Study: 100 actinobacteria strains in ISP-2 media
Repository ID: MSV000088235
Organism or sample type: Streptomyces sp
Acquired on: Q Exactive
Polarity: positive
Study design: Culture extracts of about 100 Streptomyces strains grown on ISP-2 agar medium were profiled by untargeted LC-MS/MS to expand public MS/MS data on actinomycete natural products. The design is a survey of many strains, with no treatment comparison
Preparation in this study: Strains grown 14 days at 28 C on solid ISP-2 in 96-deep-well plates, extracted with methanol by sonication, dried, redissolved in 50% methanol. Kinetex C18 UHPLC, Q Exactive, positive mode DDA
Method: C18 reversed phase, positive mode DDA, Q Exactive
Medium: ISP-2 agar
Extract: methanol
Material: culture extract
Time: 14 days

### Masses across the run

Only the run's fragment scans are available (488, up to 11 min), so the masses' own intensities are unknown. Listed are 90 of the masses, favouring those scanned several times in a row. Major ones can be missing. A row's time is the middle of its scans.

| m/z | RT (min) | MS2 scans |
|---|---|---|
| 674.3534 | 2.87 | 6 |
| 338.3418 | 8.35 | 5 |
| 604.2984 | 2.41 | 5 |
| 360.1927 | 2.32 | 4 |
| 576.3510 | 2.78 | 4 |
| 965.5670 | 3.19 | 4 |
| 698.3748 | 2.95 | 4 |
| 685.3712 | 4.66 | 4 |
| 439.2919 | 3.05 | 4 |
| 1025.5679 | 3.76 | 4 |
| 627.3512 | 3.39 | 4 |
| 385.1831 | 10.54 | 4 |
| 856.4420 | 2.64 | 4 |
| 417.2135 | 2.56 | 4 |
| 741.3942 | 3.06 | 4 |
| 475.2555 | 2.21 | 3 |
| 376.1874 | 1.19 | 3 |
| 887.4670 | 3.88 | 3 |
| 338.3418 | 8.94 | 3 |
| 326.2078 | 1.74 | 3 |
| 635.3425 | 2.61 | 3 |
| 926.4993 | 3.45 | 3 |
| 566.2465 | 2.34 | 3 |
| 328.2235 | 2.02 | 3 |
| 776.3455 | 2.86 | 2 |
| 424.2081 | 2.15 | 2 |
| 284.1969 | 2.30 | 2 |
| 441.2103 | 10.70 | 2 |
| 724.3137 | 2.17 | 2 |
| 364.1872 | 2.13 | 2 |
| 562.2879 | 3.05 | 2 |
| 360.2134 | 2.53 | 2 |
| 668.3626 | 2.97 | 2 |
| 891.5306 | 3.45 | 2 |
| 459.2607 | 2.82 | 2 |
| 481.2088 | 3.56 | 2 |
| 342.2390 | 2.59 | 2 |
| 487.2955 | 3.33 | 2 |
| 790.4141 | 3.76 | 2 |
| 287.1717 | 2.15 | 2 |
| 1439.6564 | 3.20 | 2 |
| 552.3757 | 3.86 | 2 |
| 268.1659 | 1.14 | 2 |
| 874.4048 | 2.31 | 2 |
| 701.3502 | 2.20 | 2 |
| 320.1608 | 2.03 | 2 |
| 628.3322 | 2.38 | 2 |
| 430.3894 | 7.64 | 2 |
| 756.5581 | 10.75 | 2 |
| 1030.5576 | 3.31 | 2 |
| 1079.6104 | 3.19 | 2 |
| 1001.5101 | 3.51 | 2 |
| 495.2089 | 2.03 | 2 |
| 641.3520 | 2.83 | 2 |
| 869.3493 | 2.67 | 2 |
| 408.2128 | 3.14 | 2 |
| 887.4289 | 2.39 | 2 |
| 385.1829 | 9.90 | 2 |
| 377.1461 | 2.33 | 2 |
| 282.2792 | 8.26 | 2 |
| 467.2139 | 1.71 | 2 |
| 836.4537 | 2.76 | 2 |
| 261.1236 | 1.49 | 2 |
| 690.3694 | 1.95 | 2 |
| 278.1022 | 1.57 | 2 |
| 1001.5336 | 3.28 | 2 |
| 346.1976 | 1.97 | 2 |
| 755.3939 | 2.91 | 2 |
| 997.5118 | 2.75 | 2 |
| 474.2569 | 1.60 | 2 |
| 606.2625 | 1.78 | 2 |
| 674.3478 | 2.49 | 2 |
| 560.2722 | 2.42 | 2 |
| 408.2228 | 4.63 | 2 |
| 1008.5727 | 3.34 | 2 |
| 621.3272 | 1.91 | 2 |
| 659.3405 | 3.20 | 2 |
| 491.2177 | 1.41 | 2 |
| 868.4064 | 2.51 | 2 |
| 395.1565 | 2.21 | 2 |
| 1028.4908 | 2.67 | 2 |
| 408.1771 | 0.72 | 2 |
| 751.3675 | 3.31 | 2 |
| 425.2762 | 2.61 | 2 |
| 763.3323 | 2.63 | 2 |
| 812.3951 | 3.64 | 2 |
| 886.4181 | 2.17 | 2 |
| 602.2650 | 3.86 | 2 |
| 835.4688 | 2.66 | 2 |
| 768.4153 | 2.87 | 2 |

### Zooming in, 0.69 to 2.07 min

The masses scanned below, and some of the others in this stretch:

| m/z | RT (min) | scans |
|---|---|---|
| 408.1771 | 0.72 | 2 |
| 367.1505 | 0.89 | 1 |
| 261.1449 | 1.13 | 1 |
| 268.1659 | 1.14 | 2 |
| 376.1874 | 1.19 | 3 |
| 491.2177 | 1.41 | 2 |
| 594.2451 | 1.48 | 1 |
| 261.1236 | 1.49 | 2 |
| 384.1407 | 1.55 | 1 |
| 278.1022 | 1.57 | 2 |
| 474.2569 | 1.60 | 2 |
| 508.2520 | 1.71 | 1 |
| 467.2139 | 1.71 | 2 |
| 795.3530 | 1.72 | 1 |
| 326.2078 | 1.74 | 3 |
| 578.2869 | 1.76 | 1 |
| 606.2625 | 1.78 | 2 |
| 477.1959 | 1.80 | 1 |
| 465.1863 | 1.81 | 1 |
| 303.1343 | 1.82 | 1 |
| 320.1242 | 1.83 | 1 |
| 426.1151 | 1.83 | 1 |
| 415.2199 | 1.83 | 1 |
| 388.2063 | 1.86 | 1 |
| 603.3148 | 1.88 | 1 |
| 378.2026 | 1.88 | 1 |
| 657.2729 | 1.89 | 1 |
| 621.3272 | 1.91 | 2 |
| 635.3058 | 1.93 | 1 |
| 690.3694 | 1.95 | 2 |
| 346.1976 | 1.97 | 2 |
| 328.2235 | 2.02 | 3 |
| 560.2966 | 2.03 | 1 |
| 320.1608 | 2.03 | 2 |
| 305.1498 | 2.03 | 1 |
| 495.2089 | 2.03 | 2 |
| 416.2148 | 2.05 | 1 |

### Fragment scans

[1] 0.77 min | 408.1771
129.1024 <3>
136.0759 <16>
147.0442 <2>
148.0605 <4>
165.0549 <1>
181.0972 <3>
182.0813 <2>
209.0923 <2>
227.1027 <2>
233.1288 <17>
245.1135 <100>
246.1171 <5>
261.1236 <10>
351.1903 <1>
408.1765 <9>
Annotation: [M+H]+ of C19H25N3O7; probably Tyr-Pro-Glu, NC(Cc1ccc(O)cc1)C(=O)N1CCCC1C(=O)NC(CCC(=O)O)C(=O)O or a near isomer. Estimated probability 0.77.
Peak assignments:
  408.1765 = precursor
  261.1236 = C14H17N2O3+ (loss of C5H9NO4)
  245.1135 = C10H17N2O5+ (loss of C9H9NO2)
  233.1288 = C13H17N2O2+ (loss of C6H9NO5)
  136.0759 = C8H10NO+

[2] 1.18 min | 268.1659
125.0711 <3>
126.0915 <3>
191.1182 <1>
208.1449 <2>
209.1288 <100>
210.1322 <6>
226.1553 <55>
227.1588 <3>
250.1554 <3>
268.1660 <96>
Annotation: Ion C13H22N3O3+, likely [M+H]+ of C13H21N3O3; structure open. Estimated probability 0.94. Likely class: Carboxylic acids and derivatives.
Possible structures for C13H21N3O3 [M+H]+ (probability):
  CC(=O)NCCCCC1NC(=O)C2CCCN2C1=O (in silico) 21%
  none of these 79%
Peak assignments:
  268.1660 = precursor
  226.1553 = C11H20N3O2+ (loss of C2H2O)
  209.1288 = C11H17N2O2+ (loss of C2H5NO)

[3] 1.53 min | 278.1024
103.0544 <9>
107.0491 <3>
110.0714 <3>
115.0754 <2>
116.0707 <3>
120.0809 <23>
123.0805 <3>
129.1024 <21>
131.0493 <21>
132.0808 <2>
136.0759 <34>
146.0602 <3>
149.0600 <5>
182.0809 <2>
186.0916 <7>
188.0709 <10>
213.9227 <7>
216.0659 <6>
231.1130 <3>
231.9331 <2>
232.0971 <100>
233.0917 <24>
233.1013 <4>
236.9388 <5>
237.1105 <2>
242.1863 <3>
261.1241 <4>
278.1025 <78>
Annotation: Ion C14H16NO5+, likely [M+H]+ of C14H15NO5; structure open. Estimated probability 0.85. Likely class: Carboxylic acids and derivatives.
Peak assignments:
  278.1025 = precursor
  232.0971 = C13H14NO3+ (loss of CH2O2)
  216.0659 = C12H10NO3+ (loss of C2H6O2)
  188.0709 = C11H10NO2+ (loss of C3H6O3)
  186.0916 = C12H12NO+ (loss of C2H4O4)
  149.0600 = C9H9O2+ (loss of C5H7NO3)
  136.0759 = C8H10NO+ (loss of C6H6O4)
  131.0493 = C9H7O+ (loss of C5H9NO4)
  120.0809 = C8H10N+ (loss of C6H6O5)
  103.0544 = C8H7+ (loss of C6H9NO5)

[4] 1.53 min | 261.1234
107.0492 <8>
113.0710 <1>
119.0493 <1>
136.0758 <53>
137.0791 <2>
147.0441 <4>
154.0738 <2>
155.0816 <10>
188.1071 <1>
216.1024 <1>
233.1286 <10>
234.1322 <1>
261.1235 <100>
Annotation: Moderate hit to cyclo(tyrosyl-prolyl), O=C1C(Cc2ccc(O)cc2)N=C(O)C2CCCN12; C14H16N2O3 as [M+H]+. The formula is firmer than the structure. (Organic acids and derivatives > Carboxylic acids and derivatives).
Peak assignments:
  261.1235 = precursor
  233.1286 = C13H17N2O2+ (loss of CO)
  188.1071 = C12H14NO+ (loss of C2H3NO2)
  155.0816 = C7H11N2O2+ (loss of C7H6O)
  147.0441 = C9H7O2+ (loss of C5H10N2O)
  136.0758 = C8H10NO+ (loss of C6H7NO2)
  119.0493 = C8H7O+ (loss of C6H10N2O2)
  113.0710 = C5H9N2O+ (loss of C9H8O2)
  107.0492 = C7H7O+ (loss of C7H10N2O2)

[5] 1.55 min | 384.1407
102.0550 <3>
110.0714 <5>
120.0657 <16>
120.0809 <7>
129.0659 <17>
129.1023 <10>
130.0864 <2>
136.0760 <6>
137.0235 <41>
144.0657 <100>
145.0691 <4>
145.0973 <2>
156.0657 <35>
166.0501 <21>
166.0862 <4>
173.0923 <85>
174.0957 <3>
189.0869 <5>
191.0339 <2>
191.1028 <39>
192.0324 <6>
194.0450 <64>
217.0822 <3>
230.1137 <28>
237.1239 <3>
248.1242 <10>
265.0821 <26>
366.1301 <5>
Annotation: Tentatively CC(OC(=O)NCCCCC(N)C(=O)O)c1cc2c(cc1[N+](=O)[O-])OCO2 (C16H21N3O8, [M+H]+). Estimated probability 0.69. Likely class: Carboxylic acids and derivatives.
Possible structures for C16H21N3O8 [M+H]+ (probability):
  CC(OC(=O)NCCCCC(N)C(=O)O)c1cc2c(cc1[N+](=O)[O-])OCO2 69%
  none of these 31%
Peak assignments:
  366.1301 = C16H20N3O7+ (loss of H2O)
  265.0821 = C12H13N2O5+ (loss of C4H9NO3)
  248.1242 = C9H18N3O5+ (loss of C7H4O3)
  230.1137 = C9H16N3O4+ (loss of C7H6O4)
  194.0450 = C9H8NO4+ (loss of C7H14N2O4)
  191.1028 = C7H15N2O4+ (loss of C9H7NO4)
  189.0869 = C7H13N2O4+ (loss of C9H9NO4)
  173.0923 = C7H13N2O3+
  166.0501 = C8H8NO3+
  156.0657 = C7H10NO3+
  144.0657 = C6H10NO3+
  137.0235 = C7H5O3+
  136.0760 = C8H10NO+
  129.0659 = C5H9N2O2+
  120.0809 = C8H10N+
  120.0657 = C4H10NO3+
  110.0714 = C5H8N3+

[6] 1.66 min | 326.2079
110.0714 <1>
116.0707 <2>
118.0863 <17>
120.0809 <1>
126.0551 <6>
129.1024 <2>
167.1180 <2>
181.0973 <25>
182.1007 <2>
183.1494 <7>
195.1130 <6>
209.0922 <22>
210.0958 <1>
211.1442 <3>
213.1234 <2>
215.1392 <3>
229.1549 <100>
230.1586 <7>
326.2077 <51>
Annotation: Ion C16H28N3O4+, likely [M+H]+ of C16H27N3O4; structure open. Estimated probability 1.00. Likely class: Polypeptides.
Possible structures for C16H27N3O4 [M+H]+ (probability):
  Pro-Pro-Ile, CCC(C)C(NC(=O)C1CCCN1C(=O)C1CCCN1)C(=O)O 20%
  Pro-Pro-Leu, CC(C)CC(NC(=O)C1CCCN1C(=O)C1CCCN1)C(=O)O 8%
  none of these 72%
Peak assignments:
  326.2077 = precursor
  229.1549 = C11H21N2O3+ (loss of C5H7NO)
  209.0922 = C10H13N2O3+ (loss of C6H15NO)
  195.1130 = C10H15N2O2+ (loss of C6H13NO2)
  183.1494 = C10H19N2O+ (loss of C6H9NO3)
  181.0973 = C9H13N2O2+ (loss of C7H15NO2)
  126.0551 = C6H8NO2+
  118.0863 = C5H12NO2+

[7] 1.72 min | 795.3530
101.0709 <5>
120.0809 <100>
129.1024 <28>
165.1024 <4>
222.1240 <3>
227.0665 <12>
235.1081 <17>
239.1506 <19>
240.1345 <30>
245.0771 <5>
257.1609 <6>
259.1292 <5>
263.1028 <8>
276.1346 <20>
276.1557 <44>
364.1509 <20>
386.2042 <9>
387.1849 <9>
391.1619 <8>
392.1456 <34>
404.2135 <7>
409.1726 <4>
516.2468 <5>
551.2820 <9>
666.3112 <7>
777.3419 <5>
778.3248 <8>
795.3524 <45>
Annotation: Ion C34H51N8O14+, likely [M+H]+ of C34H50N8O14; structure open. Estimated probability 0.99.
Peak assignments:
  795.3524 = precursor
  778.3248 = C34H48N7O14+ (loss of NH3)
  777.3419 = C34H49N8O13+ (loss of H2O)
  276.1346 = C14H18N3O3+
  257.1609 = C11H21N4O3+
  240.1345 = C11H18N3O3+
  239.1506 = C11H19N4O2+
  235.1081 = C12H15N2O3+
  165.1024 = C9H13N2O+
  120.0809 = C8H10N+
  101.0709 = C4H9N2O+

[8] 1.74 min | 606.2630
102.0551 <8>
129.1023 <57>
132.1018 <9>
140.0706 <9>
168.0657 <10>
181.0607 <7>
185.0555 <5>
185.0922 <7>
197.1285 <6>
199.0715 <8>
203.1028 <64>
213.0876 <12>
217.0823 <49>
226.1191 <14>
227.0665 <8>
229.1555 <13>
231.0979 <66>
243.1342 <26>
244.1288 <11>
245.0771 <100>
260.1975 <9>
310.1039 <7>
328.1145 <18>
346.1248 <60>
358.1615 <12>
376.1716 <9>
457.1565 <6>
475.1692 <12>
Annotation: Ion C24H40N5O13+, likely [M+H]+ of C24H39N5O13; structure open. Estimated probability 0.96.
Possible structures for C24H39N5O13 [M+H]+ (probability):
  CCC(C)C(NC(=O)C(CCC(=O)O)NC(=O)C(CC(=O)O)NC(=O)C(CCC(=O)O)NC(=O)C(N)C(C)O)C(=O)O (in silico) 6%
  CC(C)CC(NC(=O)C(CCC(=O)O)NC(=O)C(CC(=O)O)NC(=O)C(CCC(=O)O)NC(=O)C(N)C(C)O)C(=O)O (in silico) 4%
  none of these 90%
Peak assignments:
  457.1565 = C18H25N4O10+ (loss of C6H15NO3)
  376.1716 = C15H26N3O8+
  358.1615 = C15H24N3O7+
  346.1248 = C13H20N3O8+
  328.1145 = C13H18N3O7+
  310.1039 = C13H16N3O6+
  260.1975 = C12H26N3O3+
  245.0771 = C9H13N2O6+
  244.1288 = C10H18N3O4+
  243.1342 = C11H19N2O4+
  231.0979 = C9H15N2O5+
  229.1555 = C11H21N2O3+
  227.0665 = C9H11N2O5+
  226.1191 = C10H16N3O3+
  217.0823 = C8H13N2O5+
  213.0876 = C9H13N2O4+
  203.1028 = C8H15N2O4+
  199.0715 = C8H11N2O4+
  197.1285 = C10H17N2O2+
  185.0922 = C8H13N2O3+
  185.0555 = C7H9N2O4+
  181.0607 = C8H9N2O3+
  168.0657 = C8H10NO3+
  140.0706 = C7H10NO2+
  132.1018 = C6H14NO2+
  102.0551 = C4H8NO2+

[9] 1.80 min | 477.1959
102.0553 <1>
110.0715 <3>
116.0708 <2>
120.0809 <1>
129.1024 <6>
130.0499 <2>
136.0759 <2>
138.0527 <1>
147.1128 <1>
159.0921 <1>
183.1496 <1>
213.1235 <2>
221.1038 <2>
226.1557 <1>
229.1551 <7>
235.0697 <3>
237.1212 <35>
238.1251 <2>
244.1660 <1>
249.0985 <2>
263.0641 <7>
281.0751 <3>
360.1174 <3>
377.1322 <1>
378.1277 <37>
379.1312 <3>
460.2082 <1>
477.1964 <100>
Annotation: Ion C20H30N4NaO8+, likely [M+Na]+ of C20H30N4O8; structure open. Estimated probability 0.98. Likely class: Polypeptides.
Possible structures for C20H30N4O8 [M+Na]+ (probability):
  CC(C)C(NC(=O)C1CCCN1C(=O)C(CCC(=O)O)NC(=O)C1CCC(=O)N1)C(=O)O (in silico) 17%
  none of these 83%
Peak assignments:
  477.1964 = precursor
  281.0751 = C10H14N2NaO6+ (loss of C10H16N2O2)
  263.0641 = C10H12N2NaO5+
  237.1212 = C10H18N2NaO3+
  235.0697 = C9H12N2NaO4+
  213.1235 = C10H17N2O3+
  138.0527 = C5H9NNaO2+
  136.0759 = C8H10NO+
  130.0499 = C5H8NO3+
  116.0708 = C5H10NO2+
  110.0715 = C5H8N3+
  102.0553 = C4H8NO2+

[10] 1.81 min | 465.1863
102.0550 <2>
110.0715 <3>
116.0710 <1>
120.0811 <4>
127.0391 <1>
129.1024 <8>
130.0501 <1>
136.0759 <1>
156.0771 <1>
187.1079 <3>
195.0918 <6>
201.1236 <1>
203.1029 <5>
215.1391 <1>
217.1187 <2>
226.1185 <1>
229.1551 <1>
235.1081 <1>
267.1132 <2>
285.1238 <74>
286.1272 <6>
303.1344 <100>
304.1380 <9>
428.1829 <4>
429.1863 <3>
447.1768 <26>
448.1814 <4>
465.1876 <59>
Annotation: Ion C22H29N2O9+, likely [M+H]+ of C22H28N2O9; structure open. Estimated probability 0.98. Likely class: Harmala alkaloids.
Peak assignments:
  465.1876 = precursor
  447.1768 = C22H27N2O8+ (loss of H2O)
  303.1344 = C16H19N2O4+ (loss of C6H10O5)
  285.1238 = C16H17N2O3+ (loss of C6H12O6)
  203.1029 = C8H15N2O4+
  195.0918 = C13H11N2+

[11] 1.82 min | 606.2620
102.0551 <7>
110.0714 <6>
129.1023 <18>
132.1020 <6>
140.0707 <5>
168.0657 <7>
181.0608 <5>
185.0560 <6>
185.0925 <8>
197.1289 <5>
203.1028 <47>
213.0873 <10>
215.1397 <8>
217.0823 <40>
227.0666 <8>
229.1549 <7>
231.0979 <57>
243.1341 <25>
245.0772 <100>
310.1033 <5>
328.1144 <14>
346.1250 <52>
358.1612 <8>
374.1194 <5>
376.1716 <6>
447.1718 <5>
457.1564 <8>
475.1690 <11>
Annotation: Ion C24H40N5O13+, likely [M+H]+ of C24H39N5O13; structure open. Estimated probability 0.97.
Possible structures for C24H39N5O13 [M+H]+ (probability):
  CCC(C)C(NC(=O)C(CCC(=O)O)NC(=O)C(CC(=O)O)NC(=O)C(CCC(=O)O)NC(=O)C(N)C(C)O)C(=O)O (in silico) 6%
  CC(C)CC(NC(=O)C(CCC(=O)O)NC(=O)C(CC(=O)O)NC(=O)C(CCC(=O)O)NC(=O)C(N)C(C)O)C(=O)O (in silico) 4%
  none of these 90%
Peak assignments:
  457.1564 = C18H25N4O10+ (loss of C6H15NO3)
  447.1718 = C17H27N4O10+ (loss of C7H13NO3)
  376.1716 = C15H26N3O8+
  374.1194 = C14H20N3O9+
  358.1612 = C15H24N3O7+
  346.1250 = C13H20N3O8+
  328.1144 = C13H18N3O7+
  310.1033 = C13H16N3O6+
  245.0772 = C9H13N2O6+
  243.1341 = C11H19N2O4+
  231.0979 = C9H15N2O5+
  229.1549 = C11H21N2O3+
  227.0666 = C9H11N2O5+
  217.0823 = C8H13N2O5+
  215.1397 = C10H19N2O3+
  213.0873 = C9H13N2O4+
  203.1028 = C8H15N2O4+
  197.1289 = C10H17N2O2+
  185.0925 = C8H13N2O3+
  185.0560 = C7H9N2O4+
  181.0608 = C8H9N2O3+
  168.0657 = C8H10NO3+
  140.0707 = C7H10NO2+
  132.1020 = C6H14NO2+
  110.0714 = C5H8N3+
  102.0551 = C4H8NO2+

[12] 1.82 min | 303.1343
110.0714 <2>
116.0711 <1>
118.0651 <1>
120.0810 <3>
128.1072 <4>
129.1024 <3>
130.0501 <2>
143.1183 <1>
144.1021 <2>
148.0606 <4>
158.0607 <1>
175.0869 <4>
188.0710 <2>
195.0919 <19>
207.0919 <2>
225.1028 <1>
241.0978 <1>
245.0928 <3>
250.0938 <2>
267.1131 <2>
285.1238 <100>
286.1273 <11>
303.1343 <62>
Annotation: The ion is C16H19N2O4+. Estimated probability 0.99.
Peak assignments:
  303.1343 = precursor
  285.1238 = C16H17N2O3+ (loss of H2O)
  195.0919 = C13H11N2+ (loss of C3H8O4)
  148.0606 = C5H10NO4+ (loss of C11H9N)

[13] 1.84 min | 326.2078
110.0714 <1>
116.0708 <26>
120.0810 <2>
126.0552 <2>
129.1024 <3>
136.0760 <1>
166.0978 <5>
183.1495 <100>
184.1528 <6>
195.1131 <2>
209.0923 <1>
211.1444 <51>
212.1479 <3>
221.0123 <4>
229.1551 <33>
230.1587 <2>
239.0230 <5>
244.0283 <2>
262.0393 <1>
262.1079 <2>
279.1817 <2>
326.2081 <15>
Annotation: Ion C16H28N3O4+, likely [M+H]+ of C16H27N3O4; structure open. Estimated probability 0.98.
Possible structures for C16H27N3O4 [M+H]+ (probability):
  Pro-Ile-Pro, CCC(C)C(NC(=O)C1CCCN1)C(=O)N1CCCC1C(=O)O 47%
  Pro-Leu-Pro, CC(C)CC(NC(=O)C1CCCN1)C(=O)N1CCCC1C(=O)O 14%
  none of these 39%
Peak assignments:
  326.2081 = precursor
  229.1551 = C11H21N2O3+ (loss of C5H7NO)
  211.1444 = C11H19N2O2+ (loss of C5H9NO2)
  183.1495 = C10H19N2O+ (loss of C6H9NO3)
  166.0978 = C8H12N3O+ (loss of C8H16O3)
  116.0708 = C5H10NO2+

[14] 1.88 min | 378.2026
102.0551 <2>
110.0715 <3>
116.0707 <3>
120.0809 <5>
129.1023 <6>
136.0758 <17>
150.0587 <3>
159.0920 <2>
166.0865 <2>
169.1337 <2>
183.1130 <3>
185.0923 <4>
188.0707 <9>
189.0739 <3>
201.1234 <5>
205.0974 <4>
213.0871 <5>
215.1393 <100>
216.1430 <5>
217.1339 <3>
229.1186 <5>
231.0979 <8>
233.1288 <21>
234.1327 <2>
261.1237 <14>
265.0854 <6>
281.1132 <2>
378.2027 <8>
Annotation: [M+H]+ of C19H27N3O5; probably Tyr-Pro-Val, CC(C)C(NC(=O)C1CCCN1C(=O)C(N)Cc1ccc(O)cc1)C(=O)O or a near isomer. Estimated probability 0.71.
Peak assignments:
  378.2027 = precursor
  261.1237 = C14H17N2O3+ (loss of C5H11NO2)
  233.1288 = C13H17N2O2+ (loss of C6H11NO3)
  231.0979 = C9H15N2O5+ (loss of C10H13N)
  229.1186 = C10H17N2O4+ (loss of C9H11NO)
  215.1393 = C10H19N2O3+ (loss of C9H9NO2)
  213.0871 = C9H13N2O4+ (loss of C10H15NO)
  201.1234 = C9H17N2O3+ (loss of C10H11NO2)
  188.0707 = C11H10NO2+ (loss of C8H18N2O3)
  185.0923 = C8H13N2O3+ (loss of C11H15NO2)
  136.0758 = C8H10NO+
  120.0809 = C8H10N+

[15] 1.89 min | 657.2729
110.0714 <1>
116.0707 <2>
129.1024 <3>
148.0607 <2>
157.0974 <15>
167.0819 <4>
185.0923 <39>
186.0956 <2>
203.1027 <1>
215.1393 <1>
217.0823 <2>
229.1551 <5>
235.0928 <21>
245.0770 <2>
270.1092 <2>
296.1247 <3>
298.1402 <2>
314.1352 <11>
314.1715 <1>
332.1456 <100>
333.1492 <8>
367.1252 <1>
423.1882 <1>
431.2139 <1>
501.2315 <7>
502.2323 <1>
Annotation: Ion C27H41N6O13+, likely [M+H]+ of C27H40N6O13; structure open. Estimated probability 0.95. Likely class: Peptidomimetics.
Possible structures for C27H40N6O13 [M+H]+ (probability):
  CC(C)C(NC(=O)C(CC(=O)O)NC(=O)C1CCC(=O)N1)C(=O)N1CCCC1C(=O)NC(CO)C(=O)NC(CCC(=O)O)C(=O)O (in silico) 22%
  none of these 78%
Peak assignments:
  332.1456 = C13H22N3O7+
  314.1352 = C13H20N3O6+
  229.1551 = C11H21N2O3+
  185.0923 = C8H13N2O3+
  167.0819 = C8H11N2O2+
  157.0974 = C7H13N2O2+

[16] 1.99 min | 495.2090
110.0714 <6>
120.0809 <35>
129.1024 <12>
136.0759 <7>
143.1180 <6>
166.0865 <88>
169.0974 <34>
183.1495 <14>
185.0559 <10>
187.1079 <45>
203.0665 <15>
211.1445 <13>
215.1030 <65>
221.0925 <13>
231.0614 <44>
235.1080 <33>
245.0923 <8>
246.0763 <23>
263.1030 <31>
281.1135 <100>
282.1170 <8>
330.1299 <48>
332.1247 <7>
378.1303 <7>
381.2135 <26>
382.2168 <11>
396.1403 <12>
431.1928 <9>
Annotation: Ion C22H31N4O9+, likely [M+H]+ of C22H30N4O9; structure open. Estimated probability 0.99. Likely class: Polypeptides.
Possible structures for C22H30N4O9 [M+H]+ (probability):
  CC(C)C(N)C(=O)NC(CC(=O)O)C(=O)NC(CC(=O)O)C(=O)NC(Cc1ccccc1)C(=O)O (in silico) 16%
  none of these 84%
Peak assignments:
  431.1928 = C21H27N4O6+ (loss of CH2O2 + H2O)
  396.1403 = C17H22N3O8+ (loss of C5H9NO)
  381.2135 = C18H29N4O5+ (loss of C4H2O4)
  378.1303 = C17H20N3O7+ (loss of C5H11NO2)
  332.1247 = C16H18N3O5+ (loss of C6H13NO4)
  330.1299 = C13H20N3O7+ (loss of C9H11NO2)
  281.1135 = C13H17N2O5+
  263.1030 = C13H15N2O4+
  246.0763 = C13H12NO4+
  245.0923 = C13H13N2O3+
  235.1080 = C12H15N2O3+
  231.0614 = C8H11N2O6+
  221.0925 = C11H13N2O3+
  215.1030 = C9H15N2O4+
  211.1445 = C11H19N2O2+
  203.0665 = C7H11N2O5+
  187.1079 = C8H15N2O3+
  185.0559 = C7H9N2O4+
  183.1495 = C10H19N2O+
  169.0974 = C8H13N2O2+
  166.0865 = C9H12NO2+
  143.1180 = C7H15N2O+
  136.0759 = C8H10NO+
  120.0809 = C8H10N+
  110.0714 = C5H8N3+

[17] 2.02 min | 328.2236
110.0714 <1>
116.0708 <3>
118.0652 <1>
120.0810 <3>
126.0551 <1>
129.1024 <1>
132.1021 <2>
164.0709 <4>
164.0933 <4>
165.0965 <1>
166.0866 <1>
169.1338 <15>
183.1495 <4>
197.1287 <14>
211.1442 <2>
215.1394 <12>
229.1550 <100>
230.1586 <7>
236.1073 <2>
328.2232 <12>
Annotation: Ion C16H30N3O4+, likely [M+H]+ of C16H29N3O4; structure open. Estimated probability 0.99. Likely class: Carboxylic acids and derivatives.
Possible structures for C16H29N3O4 [M+H]+ (probability):
  Diprotin B, CC(C)CC(NC(=O)C1CCCN1C(=O)C(N)C(C)C)C(=O)O 50%
  CCC(C)C(NC(=O)C1CCCN1C(=O)C(N)C(C)C)C(=O)O 31%
  none of these 19%
Peak assignments:
  328.2232 = precursor
  229.1550 = C11H21N2O3+ (loss of C5H9NO)
  215.1394 = C10H19N2O3+ (loss of C6H11NO)
  197.1287 = C10H17N2O2+ (loss of C6H13NO2)
  183.1495 = C10H19N2O+ (loss of C6H11NO3)
  169.1338 = C9H17N2O+ (loss of C7H13NO3)

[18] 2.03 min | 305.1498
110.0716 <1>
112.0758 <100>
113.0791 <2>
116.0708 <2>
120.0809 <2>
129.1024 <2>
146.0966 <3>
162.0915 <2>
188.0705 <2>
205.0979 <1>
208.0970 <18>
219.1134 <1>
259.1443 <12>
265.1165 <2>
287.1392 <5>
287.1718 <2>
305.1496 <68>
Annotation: Ion C16H21N2O4+, likely [M+H]+ of C16H20N2O4; structure open. Estimated probability 0.96. Likely class: Carboxylic acids and derivatives.
Possible structures for C16H20N2O4 [M+H]+ (probability):
  CC(=O)N1CCCC1C(=O)NC(Cc1ccccc1)C(=O)O 23%
  CC(=O)NC(Cc1ccccc1)C(=O)N1CCCC1C(=O)O 4%
  none of these 73%
Peak assignments:
  305.1496 = precursor
  287.1392 = C16H19N2O3+ (loss of H2O)
  259.1443 = C15H19N2O2+ (loss of CH2O2)
  208.0970 = C11H14NO3+ (loss of C5H7NO)
  112.0758 = C6H10NO+ (loss of C10H11NO3)

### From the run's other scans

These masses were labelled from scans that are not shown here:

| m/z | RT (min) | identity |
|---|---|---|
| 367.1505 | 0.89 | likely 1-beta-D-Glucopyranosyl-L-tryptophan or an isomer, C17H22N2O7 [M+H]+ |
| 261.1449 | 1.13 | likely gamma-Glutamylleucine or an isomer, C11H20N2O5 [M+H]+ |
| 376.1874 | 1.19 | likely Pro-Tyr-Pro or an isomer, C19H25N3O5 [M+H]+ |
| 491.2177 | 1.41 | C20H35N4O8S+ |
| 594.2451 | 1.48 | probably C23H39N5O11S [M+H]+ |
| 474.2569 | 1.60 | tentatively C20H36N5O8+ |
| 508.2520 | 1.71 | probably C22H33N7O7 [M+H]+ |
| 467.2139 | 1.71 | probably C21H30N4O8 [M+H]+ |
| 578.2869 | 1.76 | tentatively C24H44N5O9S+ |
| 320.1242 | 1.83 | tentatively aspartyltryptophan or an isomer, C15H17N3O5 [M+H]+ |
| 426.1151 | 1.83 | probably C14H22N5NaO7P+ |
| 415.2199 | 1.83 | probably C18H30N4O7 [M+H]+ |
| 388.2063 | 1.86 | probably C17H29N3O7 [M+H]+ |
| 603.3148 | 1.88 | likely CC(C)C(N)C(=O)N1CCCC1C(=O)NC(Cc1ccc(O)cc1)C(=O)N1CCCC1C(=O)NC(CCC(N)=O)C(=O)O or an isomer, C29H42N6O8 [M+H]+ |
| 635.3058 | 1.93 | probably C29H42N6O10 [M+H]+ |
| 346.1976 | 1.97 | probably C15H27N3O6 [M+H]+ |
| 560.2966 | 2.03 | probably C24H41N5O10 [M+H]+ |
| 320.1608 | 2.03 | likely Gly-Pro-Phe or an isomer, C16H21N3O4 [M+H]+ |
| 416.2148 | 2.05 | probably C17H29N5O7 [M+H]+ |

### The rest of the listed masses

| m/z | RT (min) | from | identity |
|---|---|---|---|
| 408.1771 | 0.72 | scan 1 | likely Tyr-Pro-Glu or an isomer, C19H25N3O7 [M+H]+ |
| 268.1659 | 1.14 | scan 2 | probably C13H21N3O3 [M+H]+ |
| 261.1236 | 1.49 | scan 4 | tentatively cyclo(tyrosyl-prolyl) or an isomer, C14H16N2O3 [M+H]+ |
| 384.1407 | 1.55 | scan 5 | tentatively CC(OC(=O)NCCCCC(N)C(=O)O)c1cc2c(cc1[N+](=O)[O-])OCO2, C16H21N3O8 [M+H]+ |
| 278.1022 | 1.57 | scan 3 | probably C14H15NO5 [M+H]+ |
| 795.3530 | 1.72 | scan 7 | probably C34H50N8O14 [M+H]+ |
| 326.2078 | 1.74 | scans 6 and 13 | probably C16H27N3O4 [M+H]+ |
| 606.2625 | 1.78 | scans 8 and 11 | probably C24H39N5O13 [M+H]+ |
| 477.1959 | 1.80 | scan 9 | probably C20H30N4O8 [M+Na]+ |
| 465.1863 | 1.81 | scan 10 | probably C22H28N2O9 [M+H]+ |
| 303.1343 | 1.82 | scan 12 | C16H19N2O4+ |
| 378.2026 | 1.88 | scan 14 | likely Tyr-Pro-Val or an isomer, C19H27N3O5 [M+H]+ |
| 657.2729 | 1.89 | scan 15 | probably C27H40N6O13 [M+H]+ |
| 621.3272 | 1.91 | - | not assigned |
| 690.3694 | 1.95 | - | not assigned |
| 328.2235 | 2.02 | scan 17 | probably C16H29N3O4 [M+H]+ |
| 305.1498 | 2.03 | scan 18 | probably C16H20N2O4 [M+H]+ |
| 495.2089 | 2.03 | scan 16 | probably C22H30N4O9 [M+H]+ |